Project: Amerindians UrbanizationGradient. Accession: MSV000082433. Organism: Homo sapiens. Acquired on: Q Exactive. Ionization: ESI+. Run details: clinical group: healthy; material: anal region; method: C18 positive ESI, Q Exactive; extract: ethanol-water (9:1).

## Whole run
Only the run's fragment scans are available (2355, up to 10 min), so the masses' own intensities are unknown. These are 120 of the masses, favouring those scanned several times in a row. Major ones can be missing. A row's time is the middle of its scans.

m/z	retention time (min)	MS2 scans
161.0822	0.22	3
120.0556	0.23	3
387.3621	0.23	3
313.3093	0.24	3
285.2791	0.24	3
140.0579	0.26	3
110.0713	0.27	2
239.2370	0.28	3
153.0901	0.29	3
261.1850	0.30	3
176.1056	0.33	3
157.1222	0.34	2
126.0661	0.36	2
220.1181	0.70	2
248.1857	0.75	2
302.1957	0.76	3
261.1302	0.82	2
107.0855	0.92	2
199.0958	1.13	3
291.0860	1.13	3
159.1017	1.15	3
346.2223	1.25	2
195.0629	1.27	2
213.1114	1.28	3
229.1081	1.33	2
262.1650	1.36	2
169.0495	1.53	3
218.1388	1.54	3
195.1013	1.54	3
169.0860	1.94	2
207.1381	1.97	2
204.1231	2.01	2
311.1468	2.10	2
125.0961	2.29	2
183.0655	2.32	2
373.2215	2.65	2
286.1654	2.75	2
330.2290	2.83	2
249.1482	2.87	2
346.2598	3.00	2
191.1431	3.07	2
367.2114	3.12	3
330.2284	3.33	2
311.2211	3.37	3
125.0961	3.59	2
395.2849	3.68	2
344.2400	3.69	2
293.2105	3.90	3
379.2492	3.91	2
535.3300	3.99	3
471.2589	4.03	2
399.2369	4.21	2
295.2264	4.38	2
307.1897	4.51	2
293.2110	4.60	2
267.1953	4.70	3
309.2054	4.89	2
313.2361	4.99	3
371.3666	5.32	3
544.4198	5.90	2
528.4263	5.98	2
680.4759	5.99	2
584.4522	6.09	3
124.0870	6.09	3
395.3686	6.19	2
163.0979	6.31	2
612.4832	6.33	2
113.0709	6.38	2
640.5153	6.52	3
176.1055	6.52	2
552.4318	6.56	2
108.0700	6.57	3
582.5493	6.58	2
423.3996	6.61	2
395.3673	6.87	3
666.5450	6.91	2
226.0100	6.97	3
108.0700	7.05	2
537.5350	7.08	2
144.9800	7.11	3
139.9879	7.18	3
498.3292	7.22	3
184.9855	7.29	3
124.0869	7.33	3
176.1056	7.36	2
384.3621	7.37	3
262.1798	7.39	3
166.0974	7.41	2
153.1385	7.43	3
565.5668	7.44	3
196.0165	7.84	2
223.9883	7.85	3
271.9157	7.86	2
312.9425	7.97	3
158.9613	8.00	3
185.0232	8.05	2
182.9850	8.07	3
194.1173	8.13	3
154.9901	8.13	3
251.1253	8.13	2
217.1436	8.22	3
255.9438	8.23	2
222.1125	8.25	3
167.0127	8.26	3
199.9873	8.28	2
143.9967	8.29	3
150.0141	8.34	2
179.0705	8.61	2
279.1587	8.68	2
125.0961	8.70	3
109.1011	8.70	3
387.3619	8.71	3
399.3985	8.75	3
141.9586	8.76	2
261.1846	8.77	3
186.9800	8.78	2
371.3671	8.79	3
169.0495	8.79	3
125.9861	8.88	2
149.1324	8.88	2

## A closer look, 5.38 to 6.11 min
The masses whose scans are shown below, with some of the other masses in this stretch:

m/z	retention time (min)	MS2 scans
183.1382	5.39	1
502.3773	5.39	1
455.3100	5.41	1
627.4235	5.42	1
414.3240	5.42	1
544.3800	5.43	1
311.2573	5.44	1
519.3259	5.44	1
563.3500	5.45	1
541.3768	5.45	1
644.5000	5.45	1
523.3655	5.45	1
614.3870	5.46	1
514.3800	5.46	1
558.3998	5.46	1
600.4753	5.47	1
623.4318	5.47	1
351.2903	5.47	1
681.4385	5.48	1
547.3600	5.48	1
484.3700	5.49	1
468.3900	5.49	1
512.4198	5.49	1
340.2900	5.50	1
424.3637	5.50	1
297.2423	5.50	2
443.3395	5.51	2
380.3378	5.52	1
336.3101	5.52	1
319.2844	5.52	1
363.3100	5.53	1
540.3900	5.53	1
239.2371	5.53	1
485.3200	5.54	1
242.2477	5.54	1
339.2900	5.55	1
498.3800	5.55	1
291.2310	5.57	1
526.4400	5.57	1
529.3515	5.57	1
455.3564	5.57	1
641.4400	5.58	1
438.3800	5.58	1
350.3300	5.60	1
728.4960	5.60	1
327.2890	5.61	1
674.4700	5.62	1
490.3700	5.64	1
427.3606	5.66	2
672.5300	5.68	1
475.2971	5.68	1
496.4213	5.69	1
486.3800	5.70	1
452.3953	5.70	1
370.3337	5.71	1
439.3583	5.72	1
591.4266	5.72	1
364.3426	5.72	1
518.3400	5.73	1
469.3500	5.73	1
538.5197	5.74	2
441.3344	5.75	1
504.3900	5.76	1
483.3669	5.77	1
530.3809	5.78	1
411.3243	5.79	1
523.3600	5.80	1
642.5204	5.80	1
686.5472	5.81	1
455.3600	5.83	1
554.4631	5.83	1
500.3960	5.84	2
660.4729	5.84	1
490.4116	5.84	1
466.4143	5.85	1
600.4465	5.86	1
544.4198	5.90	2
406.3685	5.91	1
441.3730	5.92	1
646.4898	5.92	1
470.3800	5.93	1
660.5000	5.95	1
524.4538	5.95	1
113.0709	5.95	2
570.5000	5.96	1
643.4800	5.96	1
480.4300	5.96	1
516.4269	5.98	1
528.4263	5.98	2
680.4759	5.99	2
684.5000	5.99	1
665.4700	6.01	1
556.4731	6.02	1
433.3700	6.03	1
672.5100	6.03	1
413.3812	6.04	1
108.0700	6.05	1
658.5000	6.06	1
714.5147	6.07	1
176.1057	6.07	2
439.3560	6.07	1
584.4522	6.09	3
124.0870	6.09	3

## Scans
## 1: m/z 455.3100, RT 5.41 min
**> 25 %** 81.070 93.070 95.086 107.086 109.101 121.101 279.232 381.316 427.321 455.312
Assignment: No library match. No confident formula. By mass alone: 109.101 C8H13+, 107.086 C8H11+, 95.086 C7H11+, 93.070 C7H9+, 81.070 C6H9+.

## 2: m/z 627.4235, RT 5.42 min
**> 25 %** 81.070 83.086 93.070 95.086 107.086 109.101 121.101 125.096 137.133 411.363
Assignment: Ion formula probably C38H59O7+. A better scan would help confirm this.
Annotated peaks:
  411.363 = C29H47O+
  137.133 = C10H17+
  109.101 = C8H13+
  107.086 = C8H11+
  95.086 = C7H11+
  93.070 = C7H9+
  83.086 = C6H11+
  81.070 = C6H9+

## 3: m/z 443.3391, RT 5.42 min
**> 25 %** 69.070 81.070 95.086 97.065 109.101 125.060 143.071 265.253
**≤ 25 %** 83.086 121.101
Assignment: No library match. Tentative formulas, best first: C25H47O6+, score 0.34. By mass alone: 143.071 C7H11O3+, 109.101 C8H13+, 97.065 C6H9O+, 95.086 C7H11+, 83.086 C6H11+, 81.070 C6H9+, 69.070 C5H9+.

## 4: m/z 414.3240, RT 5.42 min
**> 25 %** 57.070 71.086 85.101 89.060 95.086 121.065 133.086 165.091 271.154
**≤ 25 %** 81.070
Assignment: Tentatively nonoxynol 4, CCCCCCCCCc1ccc(OCCOCCOCCOCCO)cc1 or a related isomer (C23H40O5, [M+NH4]+).
Annotated peaks:
  271.154 = C14H23O5+
  165.091 = C10H13O2+
  121.065 = C8H9O+
  95.086 = C7H11+
  85.101 = C6H13+
  81.070 = C6H9+
  71.086 = C5H11+
  57.070 = C4H9+

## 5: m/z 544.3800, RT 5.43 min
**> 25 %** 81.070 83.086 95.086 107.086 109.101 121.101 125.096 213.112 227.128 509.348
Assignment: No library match. No confident formula. By mass alone: 109.101 C8H13+, 107.086 C8H11+, 95.086 C7H11+, 83.086 C6H11+, 81.070 C6H9+.

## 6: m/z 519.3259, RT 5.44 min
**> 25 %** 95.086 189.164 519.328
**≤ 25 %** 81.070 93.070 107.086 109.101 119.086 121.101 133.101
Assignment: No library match. Tentative formulas, best first: C29H47N2O4S+, score 0.28. By mass alone: 119.086 C9H11+, 109.101 C8H13+, 107.086 C8H11+, 95.086 C7H11+, 93.070 C7H9+, 81.070 C6H9+.

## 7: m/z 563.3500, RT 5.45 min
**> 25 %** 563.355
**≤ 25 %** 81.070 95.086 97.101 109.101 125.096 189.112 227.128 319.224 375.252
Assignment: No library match. Tentative formulas, best first: C31H51N2O5S+, score 0.09. By mass alone: 109.101 C8H13+, 97.101 C7H13+, 95.086 C7H11+, 81.070 C6H9+.

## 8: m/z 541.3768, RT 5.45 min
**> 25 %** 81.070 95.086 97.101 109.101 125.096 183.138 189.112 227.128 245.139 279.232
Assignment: Ion formula probably C30H53O8+.
Annotated peaks:
  279.232 = C18H31O2+
  245.139 = C12H21O5+
  227.128 = C12H19O4+
  189.112 = C9H17O4+
  183.138 = C11H19O2+
  109.101 = C8H13+
  97.101 = C7H13+
  95.086 = C7H11+
  81.070 = C6H9+

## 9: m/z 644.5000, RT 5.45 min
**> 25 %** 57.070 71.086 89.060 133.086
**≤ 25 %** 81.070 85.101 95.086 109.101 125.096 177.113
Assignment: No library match. No confident formula. By mass alone: 109.101 C8H13+, 95.086 C7H11+, 89.060 C4H9O2+, 85.101 C6H13+, 81.070 C6H9+, 71.086 C5H11+, 57.070 C4H9+. Possible markers: 89.060 (polyethylene glycol unit).

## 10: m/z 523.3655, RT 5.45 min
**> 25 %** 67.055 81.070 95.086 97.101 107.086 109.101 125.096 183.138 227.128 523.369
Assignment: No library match. Tentative formulas, best first: C30H51O7+, score 0.23. By mass alone: 109.101 C8H13+, 107.086 C8H11+, 97.101 C7H13+, 95.086 C7H11+, 81.070 C6H9+, 67.055 C5H7+.

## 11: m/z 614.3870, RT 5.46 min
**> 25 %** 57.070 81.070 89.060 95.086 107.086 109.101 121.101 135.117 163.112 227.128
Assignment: Ion formula probably C30H57NNaO10+. Another ion of the same compound would help confirm this.
Annotated peaks:
  227.128 = C12H19O4+
  163.112 = C11H15O+
  135.117 = C10H15+
  109.101 = C8H13+
  107.086 = C8H11+
  95.086 = C7H11+
  89.060 = C4H9O2+
  81.070 = C6H9+
  57.070 = C4H9+

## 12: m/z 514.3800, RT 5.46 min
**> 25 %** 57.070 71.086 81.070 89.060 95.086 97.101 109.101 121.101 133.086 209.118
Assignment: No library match. No confident formula. By mass alone: 109.101 C8H13+, 97.101 C7H13+, 95.086 C7H11+, 89.060 C4H9O2+, 81.070 C6H9+, 71.086 C5H11+, 57.070 C4H9+. Possible markers: 89.060 (polyethylene glycol unit).

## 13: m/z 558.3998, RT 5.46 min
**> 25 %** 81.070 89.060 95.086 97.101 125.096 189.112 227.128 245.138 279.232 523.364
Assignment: Ion formula probably C30H56NO8+.
Annotated peaks:
  523.364 = C30H51O7+ loss of H2O + NH3
  279.232 = C18H31O2+
  245.138 = C12H21O5+
  227.128 = C12H19O4+
  189.112 = C9H17O4+
  97.101 = C7H13+
  95.086 = C7H11+
  81.070 = C6H9+

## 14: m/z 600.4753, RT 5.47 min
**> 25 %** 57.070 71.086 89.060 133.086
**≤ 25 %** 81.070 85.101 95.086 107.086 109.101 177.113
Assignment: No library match. No confident formula. By mass alone: 109.101 C8H13+, 107.086 C8H11+, 95.086 C7H11+, 89.060 C4H9O2+, 85.101 C6H13+, 81.070 C6H9+, 71.086 C5H11+, 57.070 C4H9+. Possible markers: 89.060 (polyethylene glycol unit).

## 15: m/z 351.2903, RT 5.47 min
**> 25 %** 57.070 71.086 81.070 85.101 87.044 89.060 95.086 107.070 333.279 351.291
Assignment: Composition C22H39O3+; not identified further.
Annotated peaks:
  351.291 = C22H39O3+ (precursor)
  333.279 = C22H37O2+ loss of H2O
  107.070 = C4H11O3+
  95.086 = C7H11+
  87.044 = C4H7O2+
  85.101 = C6H13+
  81.070 = C6H9+
  71.086 = C5H11+
  57.070 = C4H9+

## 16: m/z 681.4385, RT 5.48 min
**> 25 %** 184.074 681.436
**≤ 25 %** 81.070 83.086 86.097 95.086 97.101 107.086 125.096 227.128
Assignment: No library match. No confident formula. By mass alone: 107.086 C8H11+, 97.101 C7H13+, 95.086 C7H11+, 86.097 C5H12N+, 83.086 C6H11+, 81.070 C6H9+.

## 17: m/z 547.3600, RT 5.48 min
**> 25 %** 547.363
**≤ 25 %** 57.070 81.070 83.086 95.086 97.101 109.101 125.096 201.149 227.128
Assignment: C30H52NaO7+; most likely C30H52O7 as [M+Na]+. No structure assigned. A better scan would help confirm this.
Annotated peaks:
  547.363 = C30H52NaO7+ (precursor)
  227.128 = C12H19O4+
  201.149 = C11H21O3+
  109.101 = C8H13+
  97.101 = C7H13+
  95.086 = C7H11+
  83.086 = C6H11+
  81.070 = C6H9+
  57.070 = C4H9+

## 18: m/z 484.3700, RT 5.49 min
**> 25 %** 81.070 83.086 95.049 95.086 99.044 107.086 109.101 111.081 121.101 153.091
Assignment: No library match. No confident formula. By mass alone: 109.101 C8H13+, 107.086 C8H11+, 95.086 C7H11+, 83.086 C6H11+, 81.070 C6H9+.

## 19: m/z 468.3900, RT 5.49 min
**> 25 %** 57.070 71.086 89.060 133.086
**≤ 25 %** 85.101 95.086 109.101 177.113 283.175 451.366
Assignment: Tentatively Hexaethylene glycol monododecyl ether, CCCCCCCCCCCCOCCOCCOCCOCCOCCOCCO or a related isomer (C24H50O7, [M+NH4]+). Class: Organooxygen compounds.
Annotated peaks:
  451.366 = C24H51O7+ loss of NH3
  283.175 = C12H27O7+
  109.101 = C8H13+
  95.086 = C7H11+
  85.101 = C6H13+
  71.086 = C5H11+
  57.070 = C4H9+

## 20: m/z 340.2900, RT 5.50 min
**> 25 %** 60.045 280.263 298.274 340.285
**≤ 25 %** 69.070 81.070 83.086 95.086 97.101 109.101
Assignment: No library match. No confident formula. By mass alone: 109.101 C8H13+, 97.101 C7H13+, 95.086 C7H11+, 83.086 C6H11+, 81.070 C6H9+, 69.070 C5H9+, 60.045 C2H6NO+.

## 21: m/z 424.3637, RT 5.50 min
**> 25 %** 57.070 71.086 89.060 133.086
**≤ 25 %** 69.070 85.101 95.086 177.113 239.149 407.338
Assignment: Tentatively Laureth-5, CCCCCCCCCCCCOCCOCCOCCOCCOCCO or a related isomer (C22H46O6, [M+NH4]+). Class: Organooxygen compounds.
Annotated peaks:
  407.338 = C22H47O6+ loss of NH3
  239.149 = C10H23O6+
  95.086 = C7H11+
  85.101 = C6H13+
  71.086 = C5H11+
  69.070 = C5H9+
  57.070 = C4H9+

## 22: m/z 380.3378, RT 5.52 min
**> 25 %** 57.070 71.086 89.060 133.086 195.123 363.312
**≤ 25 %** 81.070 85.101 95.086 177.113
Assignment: [M+NH4]+ of C20H42O5; probably 3,6,9,12-Tetraoxatetracosan-1-ol, CCCCCCCCCCCCOCCOCCOCCOCCO or a near isomer. Class: Organooxygen compounds.
Annotated peaks:
  363.312 = C20H43O5+ loss of NH3
  195.123 = C8H19O5+
  95.086 = C7H11+
  85.101 = C6H13+
  81.070 = C6H9+
  71.086 = C5H11+
  57.070 = C4H9+

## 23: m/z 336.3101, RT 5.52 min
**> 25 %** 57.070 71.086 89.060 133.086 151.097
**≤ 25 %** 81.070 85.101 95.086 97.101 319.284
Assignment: [M+NH4]+ of C18H38O4; probably Triethylene Glycol Monododecyl Ether, CCCCCCCCCCCCOCCOCCOCCO or a near isomer.
Annotated peaks:
  319.284 = C18H39O4+ loss of NH3
  151.097 = C6H15O4+
  97.101 = C7H13+
  95.086 = C7H11+
  85.101 = C6H13+
  81.070 = C6H9+
  71.086 = C5H11+
  57.070 = C4H9+

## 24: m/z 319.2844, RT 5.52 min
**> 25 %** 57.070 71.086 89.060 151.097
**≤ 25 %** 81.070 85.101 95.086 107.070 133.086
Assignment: Appears at about the same time as scan 23, and the two masses fit one molecule, C18H38O4, as [M+NH4]+ there and [M+H]+ here. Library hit: Triethylene Glycol Monododecyl Ether; C18H38O4; [M+H]+; C(CCCCCC)CCCCCOCCOCCOCCO. Chain, branch and double-bond positions are not determined.
Annotated peaks:
  151.097 = C6H15O4+
  107.070 = C4H11O3+
  85.101 = C6H13+
  71.086 = C5H11+
  57.070 = C4H9+

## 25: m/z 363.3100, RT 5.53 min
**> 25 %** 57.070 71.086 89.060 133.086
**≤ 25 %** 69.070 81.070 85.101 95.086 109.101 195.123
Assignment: Appears at about the same time as scan 22, and the two masses fit one molecule, C20H42O5, as [M+NH4]+ there and [M+H]+ here. Tentatively 3,6,9,12-Tetraoxatetracosan-1-ol, CCCCCCCCCCCCOCCOCCOCCOCCO or a related isomer (C20H42O5, [M+H]+). Class: Organooxygen compounds.
Annotated peaks:
  195.123 = C8H19O5+
  109.101 = C8H13+
  95.086 = C7H11+
  85.101 = C6H13+
  81.070 = C6H9+
  71.086 = C5H11+
  69.070 = C5H9+
  57.070 = C4H9+

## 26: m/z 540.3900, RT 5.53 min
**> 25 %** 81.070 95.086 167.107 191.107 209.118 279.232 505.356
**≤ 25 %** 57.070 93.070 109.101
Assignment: Ion formula probably C30H54NO7+.
Annotated peaks:
  505.356 = C30H49O6+ loss of H2O + NH3
  279.232 = C18H31O2+
  209.118 = C12H17O3+
  191.107 = C12H15O2+
  167.107 = C10H15O2+
  109.101 = C8H13+
  95.086 = C7H11+
  93.070 = C7H9+
  81.070 = C6H9+
  57.070 = C4H9+

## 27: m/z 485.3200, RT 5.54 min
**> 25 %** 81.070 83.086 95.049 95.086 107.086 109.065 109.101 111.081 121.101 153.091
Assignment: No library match. No confident formula. By mass alone: 111.081 C7H11O+, 109.101 C8H13+, 107.086 C8H11+, 95.086 C7H11+, 83.086 C6H11+, 81.070 C6H9+.

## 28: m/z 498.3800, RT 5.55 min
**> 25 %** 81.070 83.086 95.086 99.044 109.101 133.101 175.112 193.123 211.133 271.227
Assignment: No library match. Tentative formulas, best first: C28H52NO6+, score 0.77. Assuming C28H52NO6+: assigned ions: 271.227 C16H31O3+, 211.133 C12H19O3+, 193.123 C12H17O2+, 175.112 C12H15O+, 109.101 C8H13+, 99.044 C5H7O2+, 95.086 C7H11+, 83.086 C6H11+, 81.070 C6H9+.

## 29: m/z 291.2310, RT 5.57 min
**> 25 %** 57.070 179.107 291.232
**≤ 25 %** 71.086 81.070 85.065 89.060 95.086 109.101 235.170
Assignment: C19H31O2+; most likely C19H30O2 as [M+H]+. No structure assigned. A better scan would help confirm this.
Annotated peaks:
  291.232 = C19H31O2+ (precursor)
  235.170 = C15H23O2+ loss of C4H8
  179.107 = C11H15O2+
  109.101 = C8H13+
  95.086 = C7H11+
  85.065 = C5H9O+
  81.070 = C6H9+
  71.086 = C5H11+
  57.070 = C4H9+

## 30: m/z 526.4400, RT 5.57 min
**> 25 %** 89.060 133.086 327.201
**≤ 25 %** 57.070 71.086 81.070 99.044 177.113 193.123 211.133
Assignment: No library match. No confident formula. By mass alone: 89.060 C4H9O2+, 81.070 C6H9+, 71.086 C5H11+, 57.070 C4H9+. Possible markers: 89.060 (polyethylene glycol unit).

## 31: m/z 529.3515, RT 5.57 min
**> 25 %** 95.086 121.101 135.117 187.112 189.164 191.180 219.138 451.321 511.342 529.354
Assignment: Ion formula probably C30H50NaO6+. A better scan would help confirm this.
Annotated peaks:
  529.354 = C30H50NaO6+ (precursor)
  511.342 = C30H48NaO5+ loss of H2O
  219.138 = C14H19O2+
  191.180 = C14H23+
  189.164 = C14H21+
  187.112 = C13H15O+
  135.117 = C10H15+
  95.086 = C7H11+

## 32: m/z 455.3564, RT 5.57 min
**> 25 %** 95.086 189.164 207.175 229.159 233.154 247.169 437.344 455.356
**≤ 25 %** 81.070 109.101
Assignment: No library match. Tentative formulas, best first: C27H51O3S+, score 0.35. By mass alone: 109.101 C8H13+, 95.086 C7H11+, 81.070 C6H9+.

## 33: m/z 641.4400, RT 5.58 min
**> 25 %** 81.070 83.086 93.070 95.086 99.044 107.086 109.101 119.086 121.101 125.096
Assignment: Composition C39H61O7+; not identified further. A better scan would help confirm this.
Annotated peaks:
  119.086 = C9H11+
  109.101 = C8H13+
  107.086 = C8H11+
  99.044 = C5H7O2+
  95.086 = C7H11+
  93.070 = C7H9+
  83.086 = C6H11+
  81.070 = C6H9+

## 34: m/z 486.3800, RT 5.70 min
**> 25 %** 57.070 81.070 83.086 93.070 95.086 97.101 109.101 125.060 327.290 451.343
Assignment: C27H52NO6+; most likely C27H48O6 as [M+NH4]+. No structure assigned.
Annotated peaks:
  451.343 = C27H47O5+ loss of H2O + NH3
  327.290 = C20H39O3+
  125.060 = C7H9O2+
  109.101 = C8H13+
  97.101 = C7H13+
  95.086 = C7H11+
  93.070 = C7H9+
  83.086 = C6H11+
  81.070 = C6H9+
  57.070 = C4H9+

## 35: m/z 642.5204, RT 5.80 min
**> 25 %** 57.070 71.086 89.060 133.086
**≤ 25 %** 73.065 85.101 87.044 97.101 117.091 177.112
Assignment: C33H72NO10+; most likely C33H68O10 as [M+NH4]+. No structure assigned. Class: Organooxygen compounds.
Annotated peaks:
  177.112 = C8H17O4+
  117.091 = C6H13O2+
  97.101 = C7H13+
  89.060 = C4H9O2+
  87.044 = C4H7O2+
  85.101 = C6H13+
  73.065 = C4H9O+
  71.086 = C5H11+
  57.070 = C4H9+

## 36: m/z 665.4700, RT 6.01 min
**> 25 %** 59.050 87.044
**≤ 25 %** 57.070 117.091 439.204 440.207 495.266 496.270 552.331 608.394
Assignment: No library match. No confident formula. By mass alone: 87.044 C4H7O2+, 59.050 C3H7O+, 57.070 C4H9+.

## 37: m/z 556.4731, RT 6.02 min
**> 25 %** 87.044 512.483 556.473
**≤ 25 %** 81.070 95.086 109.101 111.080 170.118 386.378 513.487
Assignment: Formula only (level 4): C36H61NO3, [M+H]+.
Annotated peaks:
  556.473 = C36H62NO3+ (precursor)
  512.483 = C35H62NO+ loss of CO2
  386.378 = C27H48N+
  170.118 = C9H16NO2+
  111.080 = C7H11O+
  109.101 = C8H13+
  95.086 = C7H11+
  87.044 = C4H7O2+
  81.070 = C6H9+

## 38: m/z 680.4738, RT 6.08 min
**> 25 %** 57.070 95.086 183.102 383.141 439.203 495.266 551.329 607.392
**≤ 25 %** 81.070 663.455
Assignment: Ion formula probably C36H67NNaO9+. Another ion of the same compound would help confirm this.
Annotated peaks:
  183.102 = C10H15O3+
  95.086 = C7H11+
  81.070 = C6H9+
  57.070 = C4H9+

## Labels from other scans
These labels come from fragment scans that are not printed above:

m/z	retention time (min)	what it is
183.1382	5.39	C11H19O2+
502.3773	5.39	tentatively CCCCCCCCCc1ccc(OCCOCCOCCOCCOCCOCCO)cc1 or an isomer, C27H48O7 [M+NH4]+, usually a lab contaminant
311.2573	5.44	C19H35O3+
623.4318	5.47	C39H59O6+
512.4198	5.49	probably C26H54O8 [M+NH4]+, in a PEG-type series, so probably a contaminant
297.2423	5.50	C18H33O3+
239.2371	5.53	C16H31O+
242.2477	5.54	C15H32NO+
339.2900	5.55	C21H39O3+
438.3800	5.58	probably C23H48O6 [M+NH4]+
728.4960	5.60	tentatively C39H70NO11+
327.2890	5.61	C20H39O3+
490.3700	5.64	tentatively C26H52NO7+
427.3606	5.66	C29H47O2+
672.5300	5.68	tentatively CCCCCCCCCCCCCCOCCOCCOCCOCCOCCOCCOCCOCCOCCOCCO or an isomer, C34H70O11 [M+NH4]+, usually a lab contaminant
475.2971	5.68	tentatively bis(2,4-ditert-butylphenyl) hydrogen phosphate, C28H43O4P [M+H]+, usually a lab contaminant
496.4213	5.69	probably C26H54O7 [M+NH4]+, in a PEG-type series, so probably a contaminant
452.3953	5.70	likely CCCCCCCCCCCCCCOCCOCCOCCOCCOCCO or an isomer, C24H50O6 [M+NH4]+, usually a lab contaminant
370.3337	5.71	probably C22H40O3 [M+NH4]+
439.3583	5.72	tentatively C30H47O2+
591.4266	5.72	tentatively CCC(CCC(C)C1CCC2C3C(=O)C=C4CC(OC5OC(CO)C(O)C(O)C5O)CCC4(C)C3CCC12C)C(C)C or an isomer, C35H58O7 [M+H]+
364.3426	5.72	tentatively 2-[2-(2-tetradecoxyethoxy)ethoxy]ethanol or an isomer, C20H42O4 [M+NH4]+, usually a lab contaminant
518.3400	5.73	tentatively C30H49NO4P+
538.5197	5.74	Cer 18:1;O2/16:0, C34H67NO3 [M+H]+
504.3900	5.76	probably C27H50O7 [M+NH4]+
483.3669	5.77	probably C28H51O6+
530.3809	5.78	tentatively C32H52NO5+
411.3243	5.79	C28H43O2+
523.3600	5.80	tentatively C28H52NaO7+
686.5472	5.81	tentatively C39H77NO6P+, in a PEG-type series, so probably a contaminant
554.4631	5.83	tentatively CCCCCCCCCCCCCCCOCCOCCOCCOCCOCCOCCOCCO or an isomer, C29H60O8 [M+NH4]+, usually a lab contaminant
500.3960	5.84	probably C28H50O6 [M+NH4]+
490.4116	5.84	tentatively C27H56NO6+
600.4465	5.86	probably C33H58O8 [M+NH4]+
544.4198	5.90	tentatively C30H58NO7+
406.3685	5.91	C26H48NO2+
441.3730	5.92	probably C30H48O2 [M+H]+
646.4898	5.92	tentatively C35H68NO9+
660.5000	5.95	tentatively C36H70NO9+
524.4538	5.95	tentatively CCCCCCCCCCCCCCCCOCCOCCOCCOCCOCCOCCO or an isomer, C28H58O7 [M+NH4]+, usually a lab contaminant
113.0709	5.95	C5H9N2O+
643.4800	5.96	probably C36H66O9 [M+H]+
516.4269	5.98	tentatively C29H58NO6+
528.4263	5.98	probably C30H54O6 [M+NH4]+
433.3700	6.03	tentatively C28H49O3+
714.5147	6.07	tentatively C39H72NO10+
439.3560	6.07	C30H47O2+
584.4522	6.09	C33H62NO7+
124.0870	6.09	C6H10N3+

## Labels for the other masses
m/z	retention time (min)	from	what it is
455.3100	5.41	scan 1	unknown
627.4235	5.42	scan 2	tentatively C38H59O7+
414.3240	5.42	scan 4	tentatively nonoxynol 4 or an isomer, C23H40O5 [M+NH4]+, usually a lab contaminant
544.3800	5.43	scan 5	unknown
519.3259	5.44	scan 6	unknown
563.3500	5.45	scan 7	unknown
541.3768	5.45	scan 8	tentatively C30H53O8+
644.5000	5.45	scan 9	unknown
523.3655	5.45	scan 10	unknown
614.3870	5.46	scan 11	tentatively C30H57NNaO10+
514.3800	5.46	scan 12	unknown
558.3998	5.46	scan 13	tentatively C30H56NO8+
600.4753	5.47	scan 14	unknown
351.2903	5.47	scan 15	C22H39O3+
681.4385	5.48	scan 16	unknown
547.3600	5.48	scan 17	probably C30H52O7 [M+Na]+
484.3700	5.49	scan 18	unknown
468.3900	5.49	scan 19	tentatively Hexaethylene glycol monododecyl ether or an isomer, C24H50O7 [M+NH4]+, usually a lab contaminant
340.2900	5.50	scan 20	unknown
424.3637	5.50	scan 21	tentatively Laureth-5 or an isomer, C22H46O6 [M+NH4]+, usually a lab contaminant
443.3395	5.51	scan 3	unknown
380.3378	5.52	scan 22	likely 3,6,9,12-Tetraoxatetracosan-1-ol or an isomer, C20H42O5 [M+NH4]+, usually a lab contaminant
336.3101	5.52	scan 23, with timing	probably [M+NH4]+ of the molecule that gives 319.2844 (putatively Triethylene Glycol Monododecyl Ether or an isomer), usually a lab contaminant
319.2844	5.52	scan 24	putatively Triethylene Glycol Monododecyl Ether or an isomer, C18H38O4 [M+H]+, usually a lab contaminant
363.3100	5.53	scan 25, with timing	probably [M+H]+ of the molecule that gives 380.3378 (likely 3,6,9,12-Tetraoxatetracosan-1-ol or an isomer), usually a lab contaminant
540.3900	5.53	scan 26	tentatively C30H54NO7+
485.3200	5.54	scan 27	unknown
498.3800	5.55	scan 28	unknown
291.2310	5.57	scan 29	probably C19H30O2 [M+H]+
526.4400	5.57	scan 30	unknown
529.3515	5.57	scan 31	tentatively C30H50NaO6+
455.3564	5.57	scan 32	unknown
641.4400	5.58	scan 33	probably C39H61O7+
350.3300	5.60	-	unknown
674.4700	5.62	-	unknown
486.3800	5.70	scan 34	probably C27H48O6 [M+NH4]+
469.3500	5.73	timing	probably [M+H-H2O]+ of the molecule that gives 504.3900 (C27H50O7)
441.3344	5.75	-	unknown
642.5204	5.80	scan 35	probably C33H68O10 [M+NH4]+, in a PEG-type series, so probably a contaminant
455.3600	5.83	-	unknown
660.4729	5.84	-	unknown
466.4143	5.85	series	likely an ethoxylated polymer, in a series with steps of C2H4O
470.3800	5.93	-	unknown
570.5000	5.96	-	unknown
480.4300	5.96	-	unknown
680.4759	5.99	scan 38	tentatively C36H67NNaO9+
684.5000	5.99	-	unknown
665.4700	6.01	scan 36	unknown
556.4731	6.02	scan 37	probably C36H61NO3 [M+H]+
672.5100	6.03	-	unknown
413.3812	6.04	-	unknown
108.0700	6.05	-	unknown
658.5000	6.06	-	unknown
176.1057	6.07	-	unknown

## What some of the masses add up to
- At 5.52 min, 2 masses probably come from one molecule, likely 3,6,9,12-Tetraoxatetracosan-1-ol or an isomer (C20H42O5), usually a lab contaminant: 380.3378 [M+NH4]+ and 363.3100 [M+H]+.
- At 5.52 min, 2 masses probably come from one molecule, putatively Triethylene Glycol Monododecyl Ether or an isomer (C18H38O4), usually a lab contaminant: 319.2844 [M+H]+ and 336.3101 [M+NH4]+.
- At 5.76 min, 2 masses probably come from one molecule, C27H50O7: 504.3900 [M+NH4]+ and 469.3500 [M+H-H2O]+.